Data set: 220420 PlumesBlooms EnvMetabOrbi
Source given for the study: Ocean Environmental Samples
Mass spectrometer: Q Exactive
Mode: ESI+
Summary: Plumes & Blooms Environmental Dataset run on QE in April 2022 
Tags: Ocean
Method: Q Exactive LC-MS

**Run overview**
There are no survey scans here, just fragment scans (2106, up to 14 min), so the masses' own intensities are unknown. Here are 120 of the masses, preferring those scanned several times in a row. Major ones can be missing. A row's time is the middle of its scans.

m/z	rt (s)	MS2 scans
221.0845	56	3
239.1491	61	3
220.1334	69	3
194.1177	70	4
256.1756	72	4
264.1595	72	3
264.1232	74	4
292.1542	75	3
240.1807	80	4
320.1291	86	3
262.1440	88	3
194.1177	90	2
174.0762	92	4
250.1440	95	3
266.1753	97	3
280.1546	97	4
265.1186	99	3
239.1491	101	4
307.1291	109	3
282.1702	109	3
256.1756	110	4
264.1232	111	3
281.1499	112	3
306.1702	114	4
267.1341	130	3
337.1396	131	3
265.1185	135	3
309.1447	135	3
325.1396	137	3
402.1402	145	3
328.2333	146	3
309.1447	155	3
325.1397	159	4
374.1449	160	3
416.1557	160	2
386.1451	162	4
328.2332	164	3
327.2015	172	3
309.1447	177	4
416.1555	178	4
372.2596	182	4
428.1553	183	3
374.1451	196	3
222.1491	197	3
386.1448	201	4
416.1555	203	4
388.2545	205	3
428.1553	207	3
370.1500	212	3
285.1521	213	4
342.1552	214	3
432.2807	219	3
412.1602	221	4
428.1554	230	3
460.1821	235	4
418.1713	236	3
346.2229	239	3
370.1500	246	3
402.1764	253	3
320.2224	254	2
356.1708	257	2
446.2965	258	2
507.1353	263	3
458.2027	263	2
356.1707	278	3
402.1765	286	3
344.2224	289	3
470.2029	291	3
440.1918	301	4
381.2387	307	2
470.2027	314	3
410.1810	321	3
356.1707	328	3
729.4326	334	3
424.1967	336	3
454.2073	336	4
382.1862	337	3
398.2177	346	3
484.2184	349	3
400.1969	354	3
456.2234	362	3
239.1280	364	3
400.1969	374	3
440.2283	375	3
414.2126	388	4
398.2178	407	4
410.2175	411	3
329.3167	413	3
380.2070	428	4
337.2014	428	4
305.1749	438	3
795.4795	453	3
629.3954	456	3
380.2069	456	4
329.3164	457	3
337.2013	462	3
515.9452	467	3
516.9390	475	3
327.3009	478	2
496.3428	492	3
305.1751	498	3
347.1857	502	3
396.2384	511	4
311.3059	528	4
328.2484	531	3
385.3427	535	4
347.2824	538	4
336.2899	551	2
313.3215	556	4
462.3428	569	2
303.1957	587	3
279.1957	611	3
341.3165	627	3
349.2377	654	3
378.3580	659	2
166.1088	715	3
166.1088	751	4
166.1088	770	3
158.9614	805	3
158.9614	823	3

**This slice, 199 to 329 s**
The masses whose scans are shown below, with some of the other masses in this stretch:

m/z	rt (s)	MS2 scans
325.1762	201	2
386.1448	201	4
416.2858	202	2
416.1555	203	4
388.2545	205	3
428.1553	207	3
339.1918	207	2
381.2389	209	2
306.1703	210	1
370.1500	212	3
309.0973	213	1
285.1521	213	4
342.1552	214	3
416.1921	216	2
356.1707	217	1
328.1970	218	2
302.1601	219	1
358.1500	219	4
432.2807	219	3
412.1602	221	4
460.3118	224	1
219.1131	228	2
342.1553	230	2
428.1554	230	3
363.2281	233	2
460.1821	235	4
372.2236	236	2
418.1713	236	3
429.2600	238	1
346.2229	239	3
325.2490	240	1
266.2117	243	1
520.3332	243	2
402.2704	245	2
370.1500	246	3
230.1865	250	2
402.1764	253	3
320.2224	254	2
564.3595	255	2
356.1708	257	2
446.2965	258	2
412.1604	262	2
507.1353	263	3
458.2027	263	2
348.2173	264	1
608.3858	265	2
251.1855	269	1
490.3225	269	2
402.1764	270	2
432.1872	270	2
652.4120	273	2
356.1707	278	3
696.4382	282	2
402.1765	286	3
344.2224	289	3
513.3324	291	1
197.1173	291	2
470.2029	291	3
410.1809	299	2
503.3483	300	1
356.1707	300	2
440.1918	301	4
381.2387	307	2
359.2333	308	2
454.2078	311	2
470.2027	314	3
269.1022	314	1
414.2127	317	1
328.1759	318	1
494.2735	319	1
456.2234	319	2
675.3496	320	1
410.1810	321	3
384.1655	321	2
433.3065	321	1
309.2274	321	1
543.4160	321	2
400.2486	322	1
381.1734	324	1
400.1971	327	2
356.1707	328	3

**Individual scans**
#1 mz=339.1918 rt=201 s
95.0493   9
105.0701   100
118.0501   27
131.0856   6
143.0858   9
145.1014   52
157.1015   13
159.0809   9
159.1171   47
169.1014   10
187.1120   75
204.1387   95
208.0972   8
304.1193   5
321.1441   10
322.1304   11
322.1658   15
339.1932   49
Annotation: Formula only (level 4): C17H26N2O5, [M+H]+.
Assigned peaks: 339.1932 precursor; 322.1658 C17H24NO5+ (loss of NH3); 208.0972 C11H14NO3+ (loss of C6H13NO2); 204.1387 C13H18NO+ (loss of C4H9NO4); 187.1120 C13H15O+ (loss of C4H12N2O4); 169.1014 C13H13+; 159.1171 C12H15+ (loss of C5H12N2O5); 159.0809 C11H11O+ (loss of C6H16N2O4); 157.1015 C12H13+ (loss of C5H14N2O5); 145.1014 C11H13+ (loss of C6H14N2O5); 143.0858 C11H11+ (loss of C6H16N2O5); 131.0856 C10H11+; 118.0501 C4H8NO3+; 105.0701 C8H9+; 95.0493 C6H7O+

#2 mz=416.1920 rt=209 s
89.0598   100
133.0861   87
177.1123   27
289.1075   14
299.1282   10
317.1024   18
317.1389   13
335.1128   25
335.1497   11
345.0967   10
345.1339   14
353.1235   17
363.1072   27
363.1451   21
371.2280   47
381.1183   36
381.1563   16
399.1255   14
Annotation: C19H30NO9+; most likely C19H26O9 as [M+NH4]+. No structure assigned.
Assigned peaks: 363.1451 C19H23O7+ (loss of 2 H2O + NH3); 353.1235 C17H21O8+; 345.1339 C19H21O6+; 335.1497 C18H23O6+; 335.1128 C17H19O7+; 317.1389 C18H21O5+; 317.1024 C17H17O6+; 299.1282 C18H19O4+; 289.1075 C16H17O5+; 177.1123 C8H17O4+; 133.0861 C6H13O3+; 89.0598 C4H9O2+

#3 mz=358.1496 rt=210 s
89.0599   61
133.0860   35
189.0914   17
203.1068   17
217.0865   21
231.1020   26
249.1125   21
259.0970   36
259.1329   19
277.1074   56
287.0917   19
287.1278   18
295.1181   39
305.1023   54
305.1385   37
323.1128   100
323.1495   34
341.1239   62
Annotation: C16H24NO8+; most likely C16H20O8 as [M+NH4]+. No structure assigned.
Assigned peaks: 341.1239 C16H21O8+ (loss of NH3); 323.1128 C16H19O7+ (loss of H2O + NH3); 305.1023 C16H17O6+ (loss of 2 H2O + NH3); 295.1181 C15H19O6+ (loss of CH5NO2); 287.0917 C16H15O5+; 277.1074 C15H17O5+; 259.0970 C15H15O4+; 249.1125 C14H17O4+ (loss of C2H7NO4); 231.1020 C14H15O3+; 217.0865 C13H13O3+; 203.1068 C13H15O2+ (loss of C3H9NO6); 189.0914 C12H13O2+ (loss of C4H11NO6); 133.0860 C6H13O3+; 89.0599 C4H9O2+

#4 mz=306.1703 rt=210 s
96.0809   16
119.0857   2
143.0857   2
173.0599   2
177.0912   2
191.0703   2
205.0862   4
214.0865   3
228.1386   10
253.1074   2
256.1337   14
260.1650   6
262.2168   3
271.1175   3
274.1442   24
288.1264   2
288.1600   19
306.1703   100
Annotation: C17H24NO4+; most likely C17H23NO4 as [M+H]+. No structure assigned.
Assigned peaks: 306.1703 precursor; 288.1600 C17H22NO3+ (loss of H2O); 274.1442 C16H20NO3+ (loss of CH4O); 260.1650 C16H22NO2+ (loss of CH2O2); 256.1337 C16H18NO2+; 228.1386 C15H18NO+ (loss of C2H6O3); 205.0862 C12H13O3+ (loss of C5H11NO); 191.0703 C11H11O3+ (loss of C6H13NO); 177.0912 C11H13O2+ (loss of C6H11NO2); 173.0599 C11H9O2+ (loss of C6H15NO2); 143.0857 C11H11+ (loss of C6H13NO4); 119.0857 C9H11+ (loss of C8H13NO4); 96.0809 C6H10N+

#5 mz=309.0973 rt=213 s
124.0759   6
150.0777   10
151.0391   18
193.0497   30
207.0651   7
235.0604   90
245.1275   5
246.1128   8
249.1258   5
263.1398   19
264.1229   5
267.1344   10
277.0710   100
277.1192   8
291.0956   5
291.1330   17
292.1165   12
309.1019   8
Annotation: C15H17O7+; most likely C15H16O7 as [M+H]+. No structure assigned.
Assigned peaks: 277.0710 C14H13O6+ (loss of CH4O); 235.0604 C12H11O5+ (loss of C3H6O2); 207.0651 C11H11O4+ (loss of C4H6O3); 193.0497 C10H9O4+ (loss of C5H8O3); 151.0391 C8H7O3+ (loss of C7H10O4)

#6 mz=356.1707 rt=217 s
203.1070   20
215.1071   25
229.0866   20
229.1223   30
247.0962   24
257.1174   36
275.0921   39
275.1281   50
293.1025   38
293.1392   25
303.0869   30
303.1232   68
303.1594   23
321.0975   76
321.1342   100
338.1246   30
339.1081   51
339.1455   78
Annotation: C17H26NO7+; most likely C17H22O7 as [M+NH4]+. No structure assigned.
Assigned peaks: 321.1342 C17H21O6+ (loss of H2O + NH3); 303.1232 C17H19O5+ (loss of 2 H2O + NH3); 293.1392 C16H21O5+ (loss of CH5NO2); 293.1025 C15H17O6+; 275.1281 C16H19O4+; 275.0921 C15H15O5+; 257.1174 C16H17O3+; 247.0962 C14H15O4+; 229.1223 C15H17O2+; 229.0866 C14H13O3+; 215.1071 C14H15O2+; 203.1070 C13H15O2+ (loss of C4H11NO5)

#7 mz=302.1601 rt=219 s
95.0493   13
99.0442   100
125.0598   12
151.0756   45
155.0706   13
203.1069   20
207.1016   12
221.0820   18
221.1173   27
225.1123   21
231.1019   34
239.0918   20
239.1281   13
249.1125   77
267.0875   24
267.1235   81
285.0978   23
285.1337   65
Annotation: C14H24NO6+; most likely C14H20O6 as [M+NH4]+. No structure assigned.
Assigned peaks: 285.1337 C14H21O6+ (loss of NH3); 267.1235 C14H19O5+ (loss of H2O + NH3); 249.1125 C14H17O4+ (loss of 2 H2O + NH3); 239.1281 C13H19O4+ (loss of CH5NO2); 239.0918 C12H15O5+; 231.1019 C14H15O3+; 225.1123 C12H17O4+ (loss of C2H7NO2); 221.1173 C13H17O3+; 221.0820 C12H13O4+; 207.1016 C12H15O3+; 203.1069 C13H15O2+; 155.0706 C8H11O3+ (loss of C6H13NO3); 151.0756 C9H11O2+ (loss of C5H13NO4); 125.0598 C7H9O2+ (loss of C7H15NO4); 99.0442 C5H7O2+; 95.0493 C6H7O+

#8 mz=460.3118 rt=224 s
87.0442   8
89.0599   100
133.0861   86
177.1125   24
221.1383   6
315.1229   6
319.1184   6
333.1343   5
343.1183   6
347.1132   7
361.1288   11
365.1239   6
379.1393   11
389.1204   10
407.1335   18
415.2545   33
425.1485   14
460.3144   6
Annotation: C20H46NO10+; most likely C20H42O10 as [M+NH4]+. No structure assigned. Likely class: Organooxygen compounds.
Assigned peaks: 460.3144 precursor; 415.2545 C18H39O10+ (loss of C2H7N); 221.1383 C10H21O5+; 177.1125 C8H17O4+; 133.0861 C6H13O3+; 89.0599 C4H9O2+; 87.0442 C4H7O2+

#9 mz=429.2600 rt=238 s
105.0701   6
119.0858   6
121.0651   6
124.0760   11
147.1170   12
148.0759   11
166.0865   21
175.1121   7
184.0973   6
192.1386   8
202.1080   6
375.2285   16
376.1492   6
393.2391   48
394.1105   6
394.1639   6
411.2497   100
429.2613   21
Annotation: C21H37N2O7+; most likely C21H36N2O7 as [M+H]+. No structure assigned.
Assigned peaks: 429.2613 precursor; 411.2497 C21H35N2O6+ (loss of H2O); 393.2391 C21H33N2O5+ (loss of 2 H2O); 375.2285 C21H31N2O4+ (loss of 3 H2O); 202.1080 C9H16NO4+; 192.1386 C12H18NO+; 184.0973 C9H14NO3+; 175.1121 C12H15O+; 166.0865 C9H12NO2+; 148.0759 C9H10NO+; 147.1170 C11H15+; 124.0760 C7H10NO+; 121.0651 C8H9O+; 119.0858 C9H11+; 105.0701 C8H9+

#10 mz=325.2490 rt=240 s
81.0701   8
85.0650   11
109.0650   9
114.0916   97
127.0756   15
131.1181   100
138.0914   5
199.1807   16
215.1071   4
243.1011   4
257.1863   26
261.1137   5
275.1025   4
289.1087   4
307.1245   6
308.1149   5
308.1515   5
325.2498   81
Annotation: Composition C18H33N2O3+; not identified further.
Assigned peaks: 325.2498 precursor; 257.1863 C13H25N2O3+ (loss of C5H8); 199.1807 C11H23N2O+ (loss of C7H10O2); 138.0914 C8H12NO+ (loss of C10H21NO2); 131.1181 C6H15N2O+ (loss of C12H18O2); 127.0756 C7H11O2+ (loss of C11H22N2O); 114.0916 C6H12NO+; 109.0650 C7H9O+; 85.0650 C5H9O+; 81.0701 C6H9+

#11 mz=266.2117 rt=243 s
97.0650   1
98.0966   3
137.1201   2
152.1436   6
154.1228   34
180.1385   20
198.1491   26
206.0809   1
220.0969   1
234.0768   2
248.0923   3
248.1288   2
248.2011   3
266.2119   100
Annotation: Composition C16H28NO2+; not identified further.
Assigned peaks: 266.2119 precursor; 248.2011 C16H26NO+ (loss of H2O); 198.1491 C11H20NO2+ (loss of C5H8); 180.1385 C11H18NO+ (loss of C5H10O); 154.1228 C9H16NO+ (loss of C7H12O); 152.1436 C10H18N+ (loss of C6H10O2); 98.0966 C6H12N+ (loss of C10H16O2)

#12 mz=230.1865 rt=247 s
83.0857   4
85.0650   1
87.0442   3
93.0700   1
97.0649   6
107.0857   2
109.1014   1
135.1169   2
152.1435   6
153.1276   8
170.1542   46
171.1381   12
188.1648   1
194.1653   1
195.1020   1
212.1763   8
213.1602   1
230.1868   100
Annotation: C11H24N3O2+; most likely C11H23N3O2 as [M+H]+. No structure assigned.
Assigned peaks: 230.1868 precursor; 212.1763 C11H22N3O+ (loss of H2O); 171.1381 C10H19O2+ (loss of CH5N3); 170.1542 C10H20NO+ (loss of CH4N2O); 153.1276 C10H17O+ (loss of CH7N3O); 152.1435 C10H18N+ (loss of CH6N2O2); 97.0649 C6H9O+ (loss of C5H15N3O); 87.0442 C4H7O2+ (loss of C7H17N3); 83.0857 C6H11+ (loss of C5H13N3O2)

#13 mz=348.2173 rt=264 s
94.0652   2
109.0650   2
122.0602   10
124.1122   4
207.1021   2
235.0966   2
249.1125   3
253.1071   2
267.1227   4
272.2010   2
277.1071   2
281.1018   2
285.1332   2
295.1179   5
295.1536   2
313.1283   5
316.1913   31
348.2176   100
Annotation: C20H30NO4+; most likely C20H29NO4 as [M+H]+. No structure assigned.
Assigned peaks: 348.2176 precursor; 316.1913 C19H26NO3+ (loss of CH4O); 272.2010 C18H26NO+ (loss of C2H4O3); 249.1125 C14H17O4+ (loss of C6H13N); 235.0966 C13H15O4+ (loss of C7H15N); 207.1021 C12H15O3+ (loss of C8H15NO); 124.1122 C8H14N+; 122.0602 C7H8NO+; 109.0650 C7H9O+; 94.0652 C6H8N+

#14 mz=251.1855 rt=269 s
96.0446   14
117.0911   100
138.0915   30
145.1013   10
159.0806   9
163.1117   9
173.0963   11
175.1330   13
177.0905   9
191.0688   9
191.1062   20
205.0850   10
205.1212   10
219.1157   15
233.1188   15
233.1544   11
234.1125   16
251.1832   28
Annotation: Composition C12H27O5+; not identified further. A better scan would help confirm this.

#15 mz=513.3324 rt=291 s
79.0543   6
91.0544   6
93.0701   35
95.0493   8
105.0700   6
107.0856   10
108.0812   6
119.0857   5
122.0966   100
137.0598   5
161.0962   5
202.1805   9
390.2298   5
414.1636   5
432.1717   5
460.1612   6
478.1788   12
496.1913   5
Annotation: Ion formula probably C30H45N2O5+.
Assigned peaks: 202.1805 C11H24NO2+; 161.0962 C11H13O+; 137.0598 C8H9O2+; 122.0966 C8H12N+; 119.0857 C9H11+; 108.0812 C7H10N+; 107.0856 C8H11+; 105.0700 C8H9+; 95.0493 C6H7O+; 93.0701 C7H9+; 91.0544 C7H7+; 79.0543 C6H7+

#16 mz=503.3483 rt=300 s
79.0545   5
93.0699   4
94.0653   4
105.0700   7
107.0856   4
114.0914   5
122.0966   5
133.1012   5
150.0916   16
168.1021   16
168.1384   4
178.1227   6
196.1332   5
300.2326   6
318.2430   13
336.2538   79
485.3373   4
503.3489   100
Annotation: Composition C29H47N2O5+; not identified further.
Assigned peaks: 503.3489 precursor; 485.3373 C29H45N2O4+ (loss of H2O); 336.2538 C20H34NO3+ (loss of C9H13NO2); 318.2430 C20H32NO2+ (loss of C9H15NO3); 300.2326 C20H30NO+; 196.1332 C11H18NO2+; 178.1227 C11H16NO+; 168.1384 C10H18NO+; 168.1021 C9H14NO2+; 150.0916 C9H12NO+; 133.1012 C10H13+; 122.0966 C8H12N+; 114.0914 C6H12NO+; 107.0856 C8H11+; 105.0700 C8H9+; 94.0653 C6H8N+; 93.0699 C7H9+; 79.0545 C6H7+

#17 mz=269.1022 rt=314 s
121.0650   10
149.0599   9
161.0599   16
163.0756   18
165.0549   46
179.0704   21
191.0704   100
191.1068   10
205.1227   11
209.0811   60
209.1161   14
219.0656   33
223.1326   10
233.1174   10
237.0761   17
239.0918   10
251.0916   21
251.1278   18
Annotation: C13H17O6+; most likely C13H16O6 as [M+H]+. No structure assigned.
Assigned peaks: 251.0916 C13H15O5+ (loss of H2O); 239.0918 C12H15O5+ (loss of CH2O); 237.0761 C12H13O5+ (loss of CH4O); 219.0656 C12H11O4+; 209.0811 C11H13O4+ (loss of C2H4O2); 191.1068 C12H15O2+ (loss of CH2O4); 191.0704 C11H11O3+ (loss of C2H6O3); 179.0704 C10H11O3+ (loss of C3H6O3); 165.0549 C9H9O3+ (loss of C4H8O3); 163.0756 C10H11O2+ (loss of C3H6O4); 161.0599 C10H9O2+ (loss of C3H8O4); 149.0599 C9H9O2+ (loss of C4H8O4); 121.0650 C8H9O+ (loss of C5H8O5)

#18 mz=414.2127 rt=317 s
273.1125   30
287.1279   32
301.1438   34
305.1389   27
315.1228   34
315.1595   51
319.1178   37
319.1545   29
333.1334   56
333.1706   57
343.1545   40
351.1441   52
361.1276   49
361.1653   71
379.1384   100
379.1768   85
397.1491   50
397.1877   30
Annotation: C20H32NO8+; most likely C20H28O8 as [M+NH4]+. No structure assigned.
Assigned peaks: 361.1653 C20H25O6+ (loss of 2 H2O + NH3); 351.1441 C18H23O7+; 343.1545 C20H23O5+; 333.1706 C19H25O5+; 333.1334 C18H21O6+; 319.1545 C18H23O5+; 319.1178 C17H19O6+; 315.1595 C19H23O4+; 315.1228 C18H19O5+; 305.1389 C17H21O5+; 301.1438 C18H21O4+; 287.1279 C17H19O4+

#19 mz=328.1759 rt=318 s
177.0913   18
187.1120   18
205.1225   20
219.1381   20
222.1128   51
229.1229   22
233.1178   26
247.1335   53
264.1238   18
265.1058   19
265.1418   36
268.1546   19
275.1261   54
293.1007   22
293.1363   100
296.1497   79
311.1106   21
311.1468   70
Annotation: Composition C16H26NO6+; not identified further.
Assigned peaks: 296.1497 C15H22NO5+ (loss of CH4O); 268.1546 C14H22NO4+ (loss of C2H4O2); 264.1238 C14H18NO4+; 247.1335 C15H19O3+; 233.1178 C14H17O3+; 229.1229 C15H17O2+; 222.1128 C12H16NO3+ (loss of C4H10O3); 219.1381 C14H19O2+ (loss of C2H7NO4); 205.1225 C13H17O2+ (loss of C3H9NO4); 187.1120 C13H15O+; 177.0913 C11H13O2+ (loss of C5H13NO4)

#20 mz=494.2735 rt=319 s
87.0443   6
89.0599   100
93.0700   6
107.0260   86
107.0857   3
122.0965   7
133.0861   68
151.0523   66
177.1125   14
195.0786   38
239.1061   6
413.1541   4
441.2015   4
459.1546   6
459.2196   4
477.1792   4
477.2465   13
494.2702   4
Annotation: Tentatively OCCOCCOCCOCCOCCOCCOCCOCCOCCOCCCl (C20H41ClO10, [M+NH4]+). Likely class: Organooxygen compounds.
Candidates for C20H41ClO10 [M+NH4]+, with the chance of each: OCCOCCOCCOCCOCCOCCOCCOCCOCCOCCCl, p=0.66; other, p=0.34
Assigned peaks: 494.2702 precursor; 477.2465 C20H42ClO10+ (loss of NH3); 195.0786 C8H16ClO3+; 177.1125 C8H17O4+; 151.0523 C6H12ClO2+; 133.0861 C6H13O3+; 107.0260 C4H8ClO+; 93.0700 C7H9+; 89.0599 C4H9O2+; 87.0443 C4H7O2+

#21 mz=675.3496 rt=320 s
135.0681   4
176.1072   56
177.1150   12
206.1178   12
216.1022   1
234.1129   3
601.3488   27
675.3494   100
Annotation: Mass differences fit C2H2O3 to 601.3488. Formula candidates: C35H51N2O11+ 0.28. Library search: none.

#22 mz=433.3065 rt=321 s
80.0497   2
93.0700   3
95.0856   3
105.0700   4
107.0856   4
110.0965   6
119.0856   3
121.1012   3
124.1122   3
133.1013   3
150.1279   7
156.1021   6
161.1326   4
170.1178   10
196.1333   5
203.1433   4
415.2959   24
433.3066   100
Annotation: Composition C25H41N2O4+; not identified further.
Assigned peaks: 433.3066 precursor; 415.2959 C25H39N2O3+ (loss of H2O); 203.1433 C14H19O+; 196.1333 C11H18NO2+; 170.1178 C9H16NO2+; 161.1326 C12H17+; 156.1021 C8H14NO2+; 150.1279 C10H16N+; 133.1013 C10H13+; 124.1122 C8H14N+; 121.1012 C9H13+; 119.0856 C9H11+; 110.0965 C7H12N+; 107.0856 C8H11+; 105.0700 C8H9+; 95.0856 C7H11+; 93.0700 C7H9+; 80.0497 C5H6N+

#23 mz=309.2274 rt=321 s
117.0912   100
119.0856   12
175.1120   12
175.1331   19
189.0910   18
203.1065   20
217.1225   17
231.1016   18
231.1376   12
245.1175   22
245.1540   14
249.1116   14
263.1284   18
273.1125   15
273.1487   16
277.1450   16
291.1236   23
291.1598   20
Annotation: C15H33O6+; most likely C15H32O6 as [M+H]+. No structure assigned. Some main peaks are unassigned, so the spectrum may be mixed.

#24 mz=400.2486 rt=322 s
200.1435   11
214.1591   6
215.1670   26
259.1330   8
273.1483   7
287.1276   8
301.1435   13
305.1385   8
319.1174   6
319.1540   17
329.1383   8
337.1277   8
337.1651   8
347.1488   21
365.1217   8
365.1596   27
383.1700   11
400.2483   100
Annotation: No formula scored well. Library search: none.

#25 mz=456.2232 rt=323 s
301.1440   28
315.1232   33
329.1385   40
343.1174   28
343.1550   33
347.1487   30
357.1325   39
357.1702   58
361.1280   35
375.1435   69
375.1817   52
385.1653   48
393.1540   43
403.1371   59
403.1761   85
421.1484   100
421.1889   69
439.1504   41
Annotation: C22H34NO9+; most likely C22H30O9 as [M+NH4]+. No structure assigned.
Assigned peaks: 403.1761 C22H27O7+ (loss of 2 H2O + NH3); 393.1540 C20H25O8+; 385.1653 C22H25O6+; 375.1817 C21H27O6+; 375.1435 C20H23O7+; 361.1280 C19H21O7+; 357.1702 C21H25O5+; 347.1487 C19H23O6+; 343.1550 C20H23O5+; 343.1174 C19H19O6+; 329.1385 C19H21O5+

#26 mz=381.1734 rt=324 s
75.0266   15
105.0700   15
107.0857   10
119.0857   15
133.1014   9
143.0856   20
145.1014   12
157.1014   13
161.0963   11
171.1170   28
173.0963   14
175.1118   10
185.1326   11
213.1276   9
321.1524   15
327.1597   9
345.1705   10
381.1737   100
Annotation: Formula only (level 4): ion C20H29O5S+; adduct uncertain.
Assigned peaks: 381.1737 precursor; 345.1705 C20H25O5+; 327.1597 C20H23O4+; 321.1524 C18H25O3S+ (loss of C2H4O2); 213.1276 C15H17O+ (loss of C5H12O4S); 185.1326 C14H17+ (loss of C6H12O5S); 175.1118 C12H15O+; 173.0963 C12H13O+; 171.1170 C13H15+; 161.0963 C11H13O+; 157.1014 C12H13+; 145.1014 C11H13+; 143.0856 C11H11+; 133.1014 C10H13+; 119.0857 C9H11+; 107.0857 C8H11+; 105.0700 C8H9+; 75.0266 C3H7S+

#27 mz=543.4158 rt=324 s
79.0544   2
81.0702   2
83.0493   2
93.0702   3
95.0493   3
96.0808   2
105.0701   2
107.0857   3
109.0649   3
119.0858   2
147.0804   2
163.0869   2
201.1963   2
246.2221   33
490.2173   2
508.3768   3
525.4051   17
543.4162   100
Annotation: Composition C33H55N2O4+; not identified further.
Assigned peaks: 543.4162 precursor; 525.4051 C33H53N2O3+ (loss of H2O); 246.2221 C17H28N+; 201.1963 C11H25N2O+; 163.0869 C9H11N2O+; 147.0804 C10H11O+; 119.0858 C9H11+; 109.0649 C7H9O+; 107.0857 C8H11+; 105.0701 C8H9+; 96.0808 C6H10N+; 95.0493 C6H7O+; 93.0702 C7H9+; 83.0493 C5H7O+; 81.0702 C6H9+; 79.0544 C6H7+

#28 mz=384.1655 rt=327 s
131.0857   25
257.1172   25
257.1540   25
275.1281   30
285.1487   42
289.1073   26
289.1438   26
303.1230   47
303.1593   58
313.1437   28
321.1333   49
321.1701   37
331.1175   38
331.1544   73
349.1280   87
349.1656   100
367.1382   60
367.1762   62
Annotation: C18H26NO8+; most likely C18H22O8 as [M+NH4]+. No structure assigned.
Assigned peaks: 367.1382 C18H23O8+ (loss of NH3); 349.1280 C18H21O7+ (loss of H2O + NH3); 331.1175 C18H19O6+ (loss of 2 H2O + NH3); 321.1333 C17H21O6+ (loss of CH5NO2); 303.1230 C17H19O5+; 289.1438 C17H21O4+ (loss of CH5NO4); 289.1073 C16H17O5+; 275.1281 C16H19O4+ (loss of C2H7NO4); 257.1540 C17H21O2+ (loss of CH5NO6); 257.1172 C16H17O3+; 131.0857 C10H11+

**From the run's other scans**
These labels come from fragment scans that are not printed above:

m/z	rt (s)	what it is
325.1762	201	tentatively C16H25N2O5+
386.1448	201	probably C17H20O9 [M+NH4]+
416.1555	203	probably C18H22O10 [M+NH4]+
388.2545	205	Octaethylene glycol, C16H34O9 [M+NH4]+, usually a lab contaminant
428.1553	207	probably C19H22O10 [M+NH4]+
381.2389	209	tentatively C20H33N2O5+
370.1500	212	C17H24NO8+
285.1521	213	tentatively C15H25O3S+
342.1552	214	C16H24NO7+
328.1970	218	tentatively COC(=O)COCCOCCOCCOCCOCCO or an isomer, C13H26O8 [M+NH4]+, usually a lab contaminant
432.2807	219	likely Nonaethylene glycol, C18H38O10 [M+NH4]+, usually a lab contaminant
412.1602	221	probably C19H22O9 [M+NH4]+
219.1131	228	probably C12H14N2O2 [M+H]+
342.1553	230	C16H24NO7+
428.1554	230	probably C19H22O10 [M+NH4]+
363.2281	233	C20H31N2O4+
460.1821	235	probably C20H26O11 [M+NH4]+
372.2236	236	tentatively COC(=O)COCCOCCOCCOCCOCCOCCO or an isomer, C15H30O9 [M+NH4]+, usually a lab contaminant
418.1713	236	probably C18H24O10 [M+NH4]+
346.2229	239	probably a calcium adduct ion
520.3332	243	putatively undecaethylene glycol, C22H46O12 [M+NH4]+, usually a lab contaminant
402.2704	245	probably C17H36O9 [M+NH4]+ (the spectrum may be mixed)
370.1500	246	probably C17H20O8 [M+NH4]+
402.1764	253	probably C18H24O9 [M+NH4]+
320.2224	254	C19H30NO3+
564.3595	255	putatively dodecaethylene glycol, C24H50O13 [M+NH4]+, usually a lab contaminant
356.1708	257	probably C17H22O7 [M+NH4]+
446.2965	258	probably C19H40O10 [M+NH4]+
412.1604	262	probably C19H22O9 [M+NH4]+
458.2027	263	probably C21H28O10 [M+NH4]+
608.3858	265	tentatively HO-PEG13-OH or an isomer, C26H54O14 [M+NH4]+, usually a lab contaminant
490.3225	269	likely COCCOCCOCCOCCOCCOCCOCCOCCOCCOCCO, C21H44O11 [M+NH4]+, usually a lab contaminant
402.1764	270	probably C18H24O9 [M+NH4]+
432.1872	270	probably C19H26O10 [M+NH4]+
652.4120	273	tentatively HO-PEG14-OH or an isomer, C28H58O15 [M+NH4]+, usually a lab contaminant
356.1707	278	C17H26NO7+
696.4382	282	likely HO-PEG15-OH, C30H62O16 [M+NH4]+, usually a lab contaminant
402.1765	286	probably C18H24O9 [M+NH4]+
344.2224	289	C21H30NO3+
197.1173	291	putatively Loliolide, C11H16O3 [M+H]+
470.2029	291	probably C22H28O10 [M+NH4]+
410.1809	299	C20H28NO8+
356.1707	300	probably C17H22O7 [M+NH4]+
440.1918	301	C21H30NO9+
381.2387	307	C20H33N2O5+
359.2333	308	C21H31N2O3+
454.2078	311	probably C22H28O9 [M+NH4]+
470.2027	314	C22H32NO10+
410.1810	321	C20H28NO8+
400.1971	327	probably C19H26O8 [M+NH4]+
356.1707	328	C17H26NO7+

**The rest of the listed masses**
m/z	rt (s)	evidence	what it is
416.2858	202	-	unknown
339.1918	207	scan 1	probably C17H26N2O5 [M+H]+
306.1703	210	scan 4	probably C17H23NO4 [M+H]+
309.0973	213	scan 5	probably C15H16O7 [M+H]+
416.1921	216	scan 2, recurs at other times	probably C19H26O9 [M+NH4]+ (perhaps background, or a peak's tail)
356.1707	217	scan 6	probably C17H22O7 [M+NH4]+
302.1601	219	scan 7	probably C14H20O6 [M+NH4]+
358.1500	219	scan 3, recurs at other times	probably C16H20O8 [M+NH4]+ (perhaps background, or a peak's tail)
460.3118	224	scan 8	probably C20H42O10 [M+NH4]+
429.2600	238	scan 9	probably C21H36N2O7 [M+H]+
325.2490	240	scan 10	C18H33N2O3+
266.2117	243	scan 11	C16H28NO2+
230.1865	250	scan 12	probably C11H23N3O2 [M+H]+
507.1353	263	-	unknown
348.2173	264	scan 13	probably C20H29NO4 [M+H]+
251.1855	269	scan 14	probably C12H27O5+
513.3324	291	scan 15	tentatively C30H45N2O5+
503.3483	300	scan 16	C29H47N2O5+
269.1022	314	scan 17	probably C13H16O6 [M+H]+
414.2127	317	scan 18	probably C20H28O8 [M+NH4]+
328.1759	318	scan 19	C16H26NO6+
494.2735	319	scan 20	tentatively OCCOCCOCCOCCOCCOCCOCCOCCOCCOCCCl, C20H41ClO10 [M+NH4]+, usually a lab contaminant
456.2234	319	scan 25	probably C22H30O9 [M+NH4]+
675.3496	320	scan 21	unknown
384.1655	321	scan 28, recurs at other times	probably C18H22O8 [M+NH4]+ (perhaps background, or a peak's tail)
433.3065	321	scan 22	C25H41N2O4+
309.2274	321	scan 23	probably C15H32O6 [M+H]+ (the spectrum may be mixed)
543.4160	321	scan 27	C33H55N2O4+
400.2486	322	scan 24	unknown
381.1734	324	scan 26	C20H29O5S+